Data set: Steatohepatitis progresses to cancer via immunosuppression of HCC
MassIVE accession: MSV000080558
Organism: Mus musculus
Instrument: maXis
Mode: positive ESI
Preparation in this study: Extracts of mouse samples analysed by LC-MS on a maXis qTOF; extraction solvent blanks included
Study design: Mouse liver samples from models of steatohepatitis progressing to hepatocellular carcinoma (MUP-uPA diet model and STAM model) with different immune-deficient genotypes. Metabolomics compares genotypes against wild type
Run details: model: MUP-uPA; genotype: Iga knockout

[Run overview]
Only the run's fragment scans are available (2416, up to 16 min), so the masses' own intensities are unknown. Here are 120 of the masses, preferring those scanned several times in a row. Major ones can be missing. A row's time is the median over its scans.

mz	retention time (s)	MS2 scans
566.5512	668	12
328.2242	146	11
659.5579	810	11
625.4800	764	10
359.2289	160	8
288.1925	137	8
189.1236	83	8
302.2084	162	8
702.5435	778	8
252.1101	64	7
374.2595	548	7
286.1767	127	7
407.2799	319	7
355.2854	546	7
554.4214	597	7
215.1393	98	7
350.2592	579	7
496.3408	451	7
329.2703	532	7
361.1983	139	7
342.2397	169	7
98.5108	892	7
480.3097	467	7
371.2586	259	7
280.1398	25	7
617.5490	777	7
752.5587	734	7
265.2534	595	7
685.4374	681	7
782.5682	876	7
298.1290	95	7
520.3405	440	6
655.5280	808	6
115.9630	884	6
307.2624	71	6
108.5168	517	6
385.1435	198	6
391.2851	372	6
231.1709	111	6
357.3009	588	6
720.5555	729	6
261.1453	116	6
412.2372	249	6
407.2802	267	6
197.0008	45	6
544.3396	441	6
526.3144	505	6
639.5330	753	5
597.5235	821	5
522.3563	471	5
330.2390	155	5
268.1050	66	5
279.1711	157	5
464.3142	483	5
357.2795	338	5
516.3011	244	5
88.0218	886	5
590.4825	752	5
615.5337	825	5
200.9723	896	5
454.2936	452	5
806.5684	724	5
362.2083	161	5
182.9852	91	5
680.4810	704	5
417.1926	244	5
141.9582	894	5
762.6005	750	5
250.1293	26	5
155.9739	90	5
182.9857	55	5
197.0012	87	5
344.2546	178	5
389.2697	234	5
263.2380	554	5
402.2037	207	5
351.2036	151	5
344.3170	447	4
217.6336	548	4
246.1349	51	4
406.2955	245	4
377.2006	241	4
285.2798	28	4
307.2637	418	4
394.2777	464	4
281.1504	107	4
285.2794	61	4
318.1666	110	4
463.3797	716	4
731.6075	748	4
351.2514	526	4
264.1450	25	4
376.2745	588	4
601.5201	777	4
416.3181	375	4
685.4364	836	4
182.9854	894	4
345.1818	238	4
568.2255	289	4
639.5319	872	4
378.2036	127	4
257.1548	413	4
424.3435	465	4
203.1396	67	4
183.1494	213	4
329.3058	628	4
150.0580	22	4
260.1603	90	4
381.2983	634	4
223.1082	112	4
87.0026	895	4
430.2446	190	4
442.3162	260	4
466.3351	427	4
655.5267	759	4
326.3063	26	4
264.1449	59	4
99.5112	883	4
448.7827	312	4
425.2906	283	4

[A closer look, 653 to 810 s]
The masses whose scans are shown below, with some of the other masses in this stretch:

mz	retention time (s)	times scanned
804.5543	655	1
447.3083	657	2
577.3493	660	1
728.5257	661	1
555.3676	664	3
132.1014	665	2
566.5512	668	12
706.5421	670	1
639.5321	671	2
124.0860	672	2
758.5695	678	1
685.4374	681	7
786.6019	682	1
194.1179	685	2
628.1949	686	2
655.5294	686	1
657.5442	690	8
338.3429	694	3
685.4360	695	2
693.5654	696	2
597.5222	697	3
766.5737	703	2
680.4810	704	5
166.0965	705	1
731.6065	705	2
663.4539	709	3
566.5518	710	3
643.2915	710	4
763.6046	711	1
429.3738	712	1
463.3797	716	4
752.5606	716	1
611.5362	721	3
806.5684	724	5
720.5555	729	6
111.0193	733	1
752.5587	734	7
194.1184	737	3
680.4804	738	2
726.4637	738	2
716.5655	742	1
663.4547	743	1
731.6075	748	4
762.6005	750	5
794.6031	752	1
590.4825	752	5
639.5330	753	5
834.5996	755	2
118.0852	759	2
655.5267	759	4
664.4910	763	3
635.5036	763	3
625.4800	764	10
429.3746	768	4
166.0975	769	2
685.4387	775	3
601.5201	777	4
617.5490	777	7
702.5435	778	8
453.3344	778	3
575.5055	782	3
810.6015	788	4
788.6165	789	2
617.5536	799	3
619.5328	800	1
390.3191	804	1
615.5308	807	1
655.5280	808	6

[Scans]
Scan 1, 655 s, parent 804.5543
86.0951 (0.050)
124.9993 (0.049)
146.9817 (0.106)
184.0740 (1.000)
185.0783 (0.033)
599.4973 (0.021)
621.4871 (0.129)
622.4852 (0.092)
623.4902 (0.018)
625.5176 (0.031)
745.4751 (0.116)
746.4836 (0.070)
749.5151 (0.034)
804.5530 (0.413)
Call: Lipid PC 38:7 (C46H78NO8P, [M+H]+); chains and positions are not fixed. Confidence 0.94.
Fragment ions:
- m/z 804.5530 C46H79NO8P+ precursor
- m/z 745.4751 C43H70O8P+ (loss of C3H9N)
- m/z 622.4852 C40H64NO4+
- m/z 124.9993 C2H6O4P+
- m/z 86.0951 C5H12N+

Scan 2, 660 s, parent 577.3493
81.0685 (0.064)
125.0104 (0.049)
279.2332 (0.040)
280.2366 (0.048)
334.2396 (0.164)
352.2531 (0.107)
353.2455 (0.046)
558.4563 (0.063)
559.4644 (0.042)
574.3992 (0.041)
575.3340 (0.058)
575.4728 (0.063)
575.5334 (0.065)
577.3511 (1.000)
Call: Tentative composition C34H50NaO6+. Another ion of the same compound would help confirm this.

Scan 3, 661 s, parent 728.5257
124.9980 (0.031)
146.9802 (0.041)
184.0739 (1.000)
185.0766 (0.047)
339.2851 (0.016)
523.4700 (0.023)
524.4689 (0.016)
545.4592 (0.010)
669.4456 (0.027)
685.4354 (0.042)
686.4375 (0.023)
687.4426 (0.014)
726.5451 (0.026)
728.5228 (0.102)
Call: C40H75NO8P+; most likely C40H74NO8P as [M+H]+. No structure assigned. Confidence 0.91. Class: Glycerophospholipids.

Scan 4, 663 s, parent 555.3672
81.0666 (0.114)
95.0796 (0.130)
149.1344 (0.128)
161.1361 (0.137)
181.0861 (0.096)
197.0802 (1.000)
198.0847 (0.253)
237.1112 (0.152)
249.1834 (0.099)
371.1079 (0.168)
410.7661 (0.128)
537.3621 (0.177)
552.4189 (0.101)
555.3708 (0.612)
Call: Tentative composition C34H51O6+.

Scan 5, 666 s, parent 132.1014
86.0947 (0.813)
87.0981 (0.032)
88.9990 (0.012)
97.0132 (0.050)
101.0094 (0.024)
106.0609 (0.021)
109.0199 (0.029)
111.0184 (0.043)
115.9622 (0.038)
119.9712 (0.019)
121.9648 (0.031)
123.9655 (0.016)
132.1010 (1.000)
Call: The ion is C6H14NO2+. A better scan would help confirm this.

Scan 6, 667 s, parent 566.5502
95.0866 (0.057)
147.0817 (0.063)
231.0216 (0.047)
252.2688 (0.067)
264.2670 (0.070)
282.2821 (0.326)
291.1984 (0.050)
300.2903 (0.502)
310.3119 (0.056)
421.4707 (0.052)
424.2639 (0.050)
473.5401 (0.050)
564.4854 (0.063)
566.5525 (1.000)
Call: C36H72NO3+; most likely C36H71NO3 as [M+H]+. No structure assigned. Confidence 0.73.
Candidates for C36H71NO3 [M+H]+, with the chance of each:
- 15% CCCCCCCCCCCCCCCCCC(=O)NCCCCCCCCCCCCCCCCCC(=O)O
- 85% none of these
Fragment ions:
- m/z 566.5525 C36H72NO3+ precursor
- m/z 310.3119 C20H40NO+
- m/z 300.2903 C18H38NO2+
- m/z 264.2670 C18H34N+
- m/z 252.2688 C17H34N+
- m/z 95.0866 C7H11+

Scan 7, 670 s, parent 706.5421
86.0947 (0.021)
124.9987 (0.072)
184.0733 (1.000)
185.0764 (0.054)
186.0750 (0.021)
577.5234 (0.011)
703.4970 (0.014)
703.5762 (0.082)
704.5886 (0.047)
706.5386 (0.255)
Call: phosphatidylcholine; PC 30:0; C38H76NO8P; [M+H]+. Only the total of carbons and double bonds is known.
Fragment ions:
- m/z 706.5386 C38H77NO8P+ precursor
- m/z 184.0733 C5H15NO4P+
- m/z 124.9987 C2H6O4P+

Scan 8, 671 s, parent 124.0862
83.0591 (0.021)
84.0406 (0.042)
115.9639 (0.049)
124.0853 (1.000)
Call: Tentative composition C6H10N3+. A better scan would help confirm this.

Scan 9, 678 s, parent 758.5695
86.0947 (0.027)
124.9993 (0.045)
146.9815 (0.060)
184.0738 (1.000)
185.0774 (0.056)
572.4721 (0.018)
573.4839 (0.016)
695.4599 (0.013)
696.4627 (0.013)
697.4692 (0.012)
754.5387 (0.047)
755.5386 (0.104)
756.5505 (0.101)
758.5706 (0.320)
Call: A weak lead: PC 34:2, C42H80NO8P, [M+H]+. Confidence 0.52.
Fragment ions:
- m/z 758.5706 C42H81NO8P+ precursor
- m/z 124.9993 C2H6O4P+

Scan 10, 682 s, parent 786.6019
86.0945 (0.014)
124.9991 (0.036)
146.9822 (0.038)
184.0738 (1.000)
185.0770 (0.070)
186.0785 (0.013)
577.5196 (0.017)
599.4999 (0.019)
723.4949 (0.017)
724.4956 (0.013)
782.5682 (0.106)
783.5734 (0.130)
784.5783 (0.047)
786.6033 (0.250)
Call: The ion is C44H85NO8P+. Confidence 1.00.
Fragment ions:
- m/z 786.6033 C44H85NO8P+ precursor
- m/z 184.0738 C5H15NO4P+

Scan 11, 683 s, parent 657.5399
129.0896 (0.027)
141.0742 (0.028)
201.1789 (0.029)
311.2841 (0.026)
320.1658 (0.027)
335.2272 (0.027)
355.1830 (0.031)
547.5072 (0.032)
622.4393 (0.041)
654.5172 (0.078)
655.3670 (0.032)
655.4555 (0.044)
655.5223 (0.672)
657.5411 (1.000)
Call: Tentative composition C40H74NaO5+. A better scan would help confirm this.

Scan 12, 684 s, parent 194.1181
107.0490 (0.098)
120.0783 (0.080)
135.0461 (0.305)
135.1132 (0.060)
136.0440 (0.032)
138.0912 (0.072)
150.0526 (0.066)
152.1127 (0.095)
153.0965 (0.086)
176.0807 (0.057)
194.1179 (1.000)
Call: Tentative composition C11H16NO2+.

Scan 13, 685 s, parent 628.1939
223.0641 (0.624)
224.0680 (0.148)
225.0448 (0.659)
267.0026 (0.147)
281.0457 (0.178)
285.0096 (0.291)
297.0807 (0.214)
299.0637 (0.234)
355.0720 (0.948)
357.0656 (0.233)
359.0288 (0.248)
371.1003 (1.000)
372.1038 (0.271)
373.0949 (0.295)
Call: Reads as siloxane background ion. Confidence 0.95.

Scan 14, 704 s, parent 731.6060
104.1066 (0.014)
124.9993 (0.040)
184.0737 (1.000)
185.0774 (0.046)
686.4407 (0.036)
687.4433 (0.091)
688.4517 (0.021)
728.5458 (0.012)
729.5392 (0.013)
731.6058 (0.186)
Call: sphingomyelin; SM 36:1;O2; C41H83N2O6P; [M+H]+. Only the total of carbons and double bonds is known.
Fragment ions:
- m/z 731.6058 C41H84N2O6P+ precursor
- m/z 184.0737 C5H15NO4P+

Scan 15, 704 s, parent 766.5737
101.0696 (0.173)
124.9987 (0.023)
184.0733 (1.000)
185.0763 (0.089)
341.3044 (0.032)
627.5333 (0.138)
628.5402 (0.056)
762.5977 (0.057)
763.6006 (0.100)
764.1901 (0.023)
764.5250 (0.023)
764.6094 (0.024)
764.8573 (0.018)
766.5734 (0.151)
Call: [M+H]+ of PC O-36:5, C44H80NO7P (rule-based lipid annotation).
Fragment ions:
- m/z 766.5734 C44H81NO7P+ precursor
- m/z 628.5402 C37H75NO4P+
- m/z 627.5333 C41H71O4+
- m/z 184.0733 C5H15NO4P+

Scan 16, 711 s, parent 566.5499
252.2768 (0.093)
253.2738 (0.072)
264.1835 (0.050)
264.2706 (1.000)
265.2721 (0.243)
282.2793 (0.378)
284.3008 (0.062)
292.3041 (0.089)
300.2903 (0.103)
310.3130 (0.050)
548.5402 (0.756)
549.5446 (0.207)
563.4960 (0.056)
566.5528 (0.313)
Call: Fragments are those of a ceramide. Mass fits Cer 18:1;O2/18:0, C36H71NO3, as [M+H]+.
Fragment ions:
- m/z 566.5528 C36H72NO3+ precursor
- m/z 548.5402 C36H70NO2+ (loss of H2O)
- m/z 300.2903 C18H38NO2+
- m/z 282.2793 C18H36NO+

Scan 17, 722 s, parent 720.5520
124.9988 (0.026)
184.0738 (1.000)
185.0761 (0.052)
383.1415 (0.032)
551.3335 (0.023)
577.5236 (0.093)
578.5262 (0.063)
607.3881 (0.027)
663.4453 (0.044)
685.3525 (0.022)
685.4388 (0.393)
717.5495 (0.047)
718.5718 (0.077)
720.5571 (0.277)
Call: Fragments are those of a phosphatidylcholine. Mass fits PC 31:0, C39H78NO8P, as [M+H]+. Only the total of carbons and double bonds is known.
Fragment ions:
- m/z 720.5571 C39H79NO8P+ precursor
- m/z 578.5262 C33H73NO4P+

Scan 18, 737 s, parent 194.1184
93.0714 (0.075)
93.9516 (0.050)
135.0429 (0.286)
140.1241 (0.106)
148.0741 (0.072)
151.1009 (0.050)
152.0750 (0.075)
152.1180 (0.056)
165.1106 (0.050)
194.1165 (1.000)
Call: C11H16NO2+; most likely C11H15NO2 as [M+H]+. No structure assigned. Confidence 0.92.
Fragment ions:
- m/z 194.1165 C11H16NO2+ precursor
- m/z 148.0741 C9H10NO+ (loss of C2H6O)
- m/z 135.0429 C8H7O2+ (loss of C3H9N)

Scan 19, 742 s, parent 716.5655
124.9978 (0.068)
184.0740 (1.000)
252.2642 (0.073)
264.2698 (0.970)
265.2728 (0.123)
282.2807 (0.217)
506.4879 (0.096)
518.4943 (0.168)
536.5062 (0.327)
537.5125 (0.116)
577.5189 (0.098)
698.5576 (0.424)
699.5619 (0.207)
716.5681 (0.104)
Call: Tentative: HexCer 34:1;O3 (C40H77NO9, [M+H]+). Sum composition; the individual chains are not resolved.
Fragment ions:
- m/z 716.5681 C40H78NO9+ precursor
- m/z 536.5062 C34H66NO3+
- m/z 282.2807 C18H36NO+
- m/z 264.2698 C18H34N+

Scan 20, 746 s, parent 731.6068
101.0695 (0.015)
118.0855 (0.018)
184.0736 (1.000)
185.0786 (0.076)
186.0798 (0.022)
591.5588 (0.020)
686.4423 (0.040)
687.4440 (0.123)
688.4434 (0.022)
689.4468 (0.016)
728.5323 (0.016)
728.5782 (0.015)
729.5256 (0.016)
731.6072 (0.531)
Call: SM 36:1;O2, C41H83N2O6P, [M+H]+; sphingomyelin by its class-specific fragments.
Fragment ions:
- m/z 731.6072 C41H84N2O6P+ precursor
- m/z 184.0736 C5H15NO4P+

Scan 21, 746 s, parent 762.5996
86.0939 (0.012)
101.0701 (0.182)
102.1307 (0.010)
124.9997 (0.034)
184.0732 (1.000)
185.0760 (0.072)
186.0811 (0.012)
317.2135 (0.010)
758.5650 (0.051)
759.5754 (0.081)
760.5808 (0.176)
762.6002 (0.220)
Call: Level 3: PC 34:0 | C42H84NO8P | [M+H]+.
Fragment ions:
- m/z 762.6002 C42H85NO8P+ precursor
- m/z 184.0732 C5H15NO4P+

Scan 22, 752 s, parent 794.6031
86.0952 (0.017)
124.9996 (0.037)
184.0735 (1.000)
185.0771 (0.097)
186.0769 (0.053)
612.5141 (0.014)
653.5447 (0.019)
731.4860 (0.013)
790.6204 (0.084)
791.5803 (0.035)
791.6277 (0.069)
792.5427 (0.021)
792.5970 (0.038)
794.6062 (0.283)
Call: Level 3: PC O-38:5 | C46H84NO7P | [M+H]+. Sum composition; the individual chains are not resolved.
Fragment ions:
- m/z 794.6062 C46H85NO7P+ precursor
- m/z 184.0735 C5H15NO4P+

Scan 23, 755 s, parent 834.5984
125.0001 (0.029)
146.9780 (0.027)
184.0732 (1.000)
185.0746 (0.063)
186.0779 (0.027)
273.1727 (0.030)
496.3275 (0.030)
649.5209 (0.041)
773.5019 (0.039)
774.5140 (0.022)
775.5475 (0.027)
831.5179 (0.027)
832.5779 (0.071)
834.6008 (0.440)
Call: C48H85NO8P+; most likely C48H84NO8P as [M+H]+. No structure assigned. Confidence 0.89. Class: Glycerophospholipids. A better scan would help confirm this.
Fragment ions:
- m/z 834.6008 C48H85NO8P+ precursor
- m/z 649.5209 C43H69O4+
- m/z 184.0732 C5H15NO4P+

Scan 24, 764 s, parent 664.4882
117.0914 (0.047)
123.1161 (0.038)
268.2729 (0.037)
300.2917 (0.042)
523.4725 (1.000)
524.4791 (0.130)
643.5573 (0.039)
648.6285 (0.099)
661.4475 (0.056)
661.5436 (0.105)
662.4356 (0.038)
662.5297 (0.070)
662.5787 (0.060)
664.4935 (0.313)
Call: Lipid: PE 30:0 (C35H70NO8P, [M+H]+). Sum composition; the individual chains are not resolved.
Fragment ions:
- m/z 664.4935 C35H71NO8P+ precursor
- m/z 523.4725 C33H63O4+
- m/z 117.0914 C6H13O2+

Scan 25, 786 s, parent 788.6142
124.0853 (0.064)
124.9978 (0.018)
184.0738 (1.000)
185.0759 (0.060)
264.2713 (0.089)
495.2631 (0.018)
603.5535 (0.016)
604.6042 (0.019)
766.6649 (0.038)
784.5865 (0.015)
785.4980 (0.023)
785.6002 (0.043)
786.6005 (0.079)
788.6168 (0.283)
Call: phosphatidylcholine; PC 36:1; C44H86NO8P; [M+H]+. Only the total of carbons and double bonds is known.

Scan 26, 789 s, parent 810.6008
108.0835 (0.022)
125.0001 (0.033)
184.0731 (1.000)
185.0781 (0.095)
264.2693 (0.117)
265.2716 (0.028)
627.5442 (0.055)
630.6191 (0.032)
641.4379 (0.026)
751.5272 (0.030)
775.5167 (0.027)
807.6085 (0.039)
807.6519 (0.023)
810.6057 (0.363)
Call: Lipid PC 38:4 (C46H84NO8P, [M+H]+); chains and positions are not fixed. Confidence 0.94.
Fragment ions:
- m/z 810.6057 C46H85NO8P+ precursor
- m/z 264.2693 C18H34N+
- m/z 184.0731 C5H15NO4P+

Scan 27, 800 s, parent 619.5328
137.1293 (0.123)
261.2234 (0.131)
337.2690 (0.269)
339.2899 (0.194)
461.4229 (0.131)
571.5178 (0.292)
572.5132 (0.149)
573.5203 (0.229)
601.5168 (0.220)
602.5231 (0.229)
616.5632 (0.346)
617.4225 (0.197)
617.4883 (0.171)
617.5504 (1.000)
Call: Tentative composition C39H71O5+.

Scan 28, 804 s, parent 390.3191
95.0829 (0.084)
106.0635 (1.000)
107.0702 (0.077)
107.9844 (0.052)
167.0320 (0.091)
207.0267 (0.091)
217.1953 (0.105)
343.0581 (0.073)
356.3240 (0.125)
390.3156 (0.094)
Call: Small ions: 107.0702 C4H11O3+. Formula candidates: C21H44NO5+, score 0.08. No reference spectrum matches.

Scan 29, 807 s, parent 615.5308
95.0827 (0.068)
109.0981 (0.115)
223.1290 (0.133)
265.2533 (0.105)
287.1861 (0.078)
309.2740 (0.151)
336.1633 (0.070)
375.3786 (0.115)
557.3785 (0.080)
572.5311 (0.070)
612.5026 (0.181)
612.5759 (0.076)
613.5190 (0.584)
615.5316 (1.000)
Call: Tentative composition C40H71O4+. A better scan would help confirm this.

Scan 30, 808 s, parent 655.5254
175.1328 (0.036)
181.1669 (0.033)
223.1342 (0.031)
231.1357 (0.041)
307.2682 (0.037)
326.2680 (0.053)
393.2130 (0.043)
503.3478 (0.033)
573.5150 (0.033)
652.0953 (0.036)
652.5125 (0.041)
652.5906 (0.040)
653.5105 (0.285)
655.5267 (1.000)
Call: Tentative composition C37H71N2O7+. A better scan would help confirm this.

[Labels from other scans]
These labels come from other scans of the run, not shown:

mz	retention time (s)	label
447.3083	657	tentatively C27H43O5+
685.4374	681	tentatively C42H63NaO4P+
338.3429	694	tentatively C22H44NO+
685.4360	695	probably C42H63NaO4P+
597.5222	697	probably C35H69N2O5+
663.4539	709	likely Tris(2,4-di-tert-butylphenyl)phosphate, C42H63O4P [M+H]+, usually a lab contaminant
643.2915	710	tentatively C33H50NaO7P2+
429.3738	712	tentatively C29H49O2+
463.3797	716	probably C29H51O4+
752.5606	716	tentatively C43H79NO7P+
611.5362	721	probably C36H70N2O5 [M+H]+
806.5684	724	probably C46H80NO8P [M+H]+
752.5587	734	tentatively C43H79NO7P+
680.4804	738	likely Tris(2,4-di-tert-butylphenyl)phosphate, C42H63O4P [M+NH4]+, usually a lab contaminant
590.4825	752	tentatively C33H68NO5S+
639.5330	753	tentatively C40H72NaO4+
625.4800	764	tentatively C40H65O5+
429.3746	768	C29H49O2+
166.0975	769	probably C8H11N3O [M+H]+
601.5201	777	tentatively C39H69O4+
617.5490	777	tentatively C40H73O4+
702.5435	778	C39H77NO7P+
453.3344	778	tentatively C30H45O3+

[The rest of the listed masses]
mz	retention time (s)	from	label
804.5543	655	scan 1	PC 38:7, C46H78NO8P [M+H]+
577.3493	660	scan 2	tentatively C34H50NaO6+
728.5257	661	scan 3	probably C40H74NO8P [M+H]+
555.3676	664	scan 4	tentatively C34H51O6+
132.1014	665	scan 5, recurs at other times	probably C6H14NO2+ (perhaps background, or a peak's tail)
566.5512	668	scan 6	probably C36H71NO3 [M+H]+
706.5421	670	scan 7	PC 30:0, C38H76NO8P [M+H]+
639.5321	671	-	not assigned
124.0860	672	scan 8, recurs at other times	tentatively C6H10N3+ (perhaps background, or a peak's tail)
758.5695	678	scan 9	tentatively PC 34:2, C42H80NO8P [M+H]+
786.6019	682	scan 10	C44H85NO8P+
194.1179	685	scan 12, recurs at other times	tentatively C11H16NO2+ (perhaps background, or a peak's tail)
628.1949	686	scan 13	probably a siloxane background ion
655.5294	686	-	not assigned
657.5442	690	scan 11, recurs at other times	tentatively C40H74NaO5+ (perhaps background, or a peak's tail)
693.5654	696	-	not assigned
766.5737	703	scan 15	PC O-36:5, C44H80NO7P [M+H]+
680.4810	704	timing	probably [M+NH4]+ of the molecule that gives 663.4539 (likely Tris(2,4-di-tert-butylphenyl)phosphate), usually a lab contaminant
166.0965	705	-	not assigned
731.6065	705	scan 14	SM 36:1;O2, C41H83N2O6P [M+H]+
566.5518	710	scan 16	Cer 18:1;O2/18:0, C36H71NO3 [M+H]+
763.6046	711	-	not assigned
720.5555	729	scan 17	PC 31:0, C39H78NO8P [M+H]+
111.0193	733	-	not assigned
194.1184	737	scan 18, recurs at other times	probably C11H15NO2 [M+H]+ (perhaps background, or a peak's tail)
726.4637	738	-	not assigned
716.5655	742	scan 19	tentatively HexCer 34:1;O3 or an isomer, C40H77NO9 [M+H]+
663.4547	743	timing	probably [M+H]+ of the molecule that gives 680.4804 (likely Tris(2,4-di-tert-butylphenyl)phosphate), usually a lab contaminant
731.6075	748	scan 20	SM 36:1;O2, C41H83N2O6P [M+H]+
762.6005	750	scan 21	PC 34:0, C42H84NO8P [M+H]+
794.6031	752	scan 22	PC O-38:5, C46H84NO7P [M+H]+
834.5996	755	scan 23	probably C48H84NO8P [M+H]+
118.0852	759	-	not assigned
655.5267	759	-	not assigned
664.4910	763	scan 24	PE 30:0, C35H70NO8P [M+H]+
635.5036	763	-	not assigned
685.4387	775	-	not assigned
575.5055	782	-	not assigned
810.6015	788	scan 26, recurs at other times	PC 38:4, C46H84NO8P [M+H]+ (perhaps background, or a peak's tail)
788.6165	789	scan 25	PC 36:1, C44H86NO8P [M+H]+
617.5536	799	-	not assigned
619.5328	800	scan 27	tentatively C39H71O5+
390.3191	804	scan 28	not assigned
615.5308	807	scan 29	tentatively C40H71O4+
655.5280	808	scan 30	tentatively C37H71N2O7+

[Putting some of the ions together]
- At 709 s, 2 masses probably come from one molecule, likely Tris(2,4-di-tert-butylphenyl)phosphate (C42H63O4P), usually a lab contaminant: 663.4539 [M+H]+ and 680.4810 [M+NH4]+.
- At 738 s, 2 masses probably come from one molecule, likely Tris(2,4-di-tert-butylphenyl)phosphate (C42H63O4P), usually a lab contaminant: 680.4804 [M+NH4]+ and 663.4547 [M+H]+.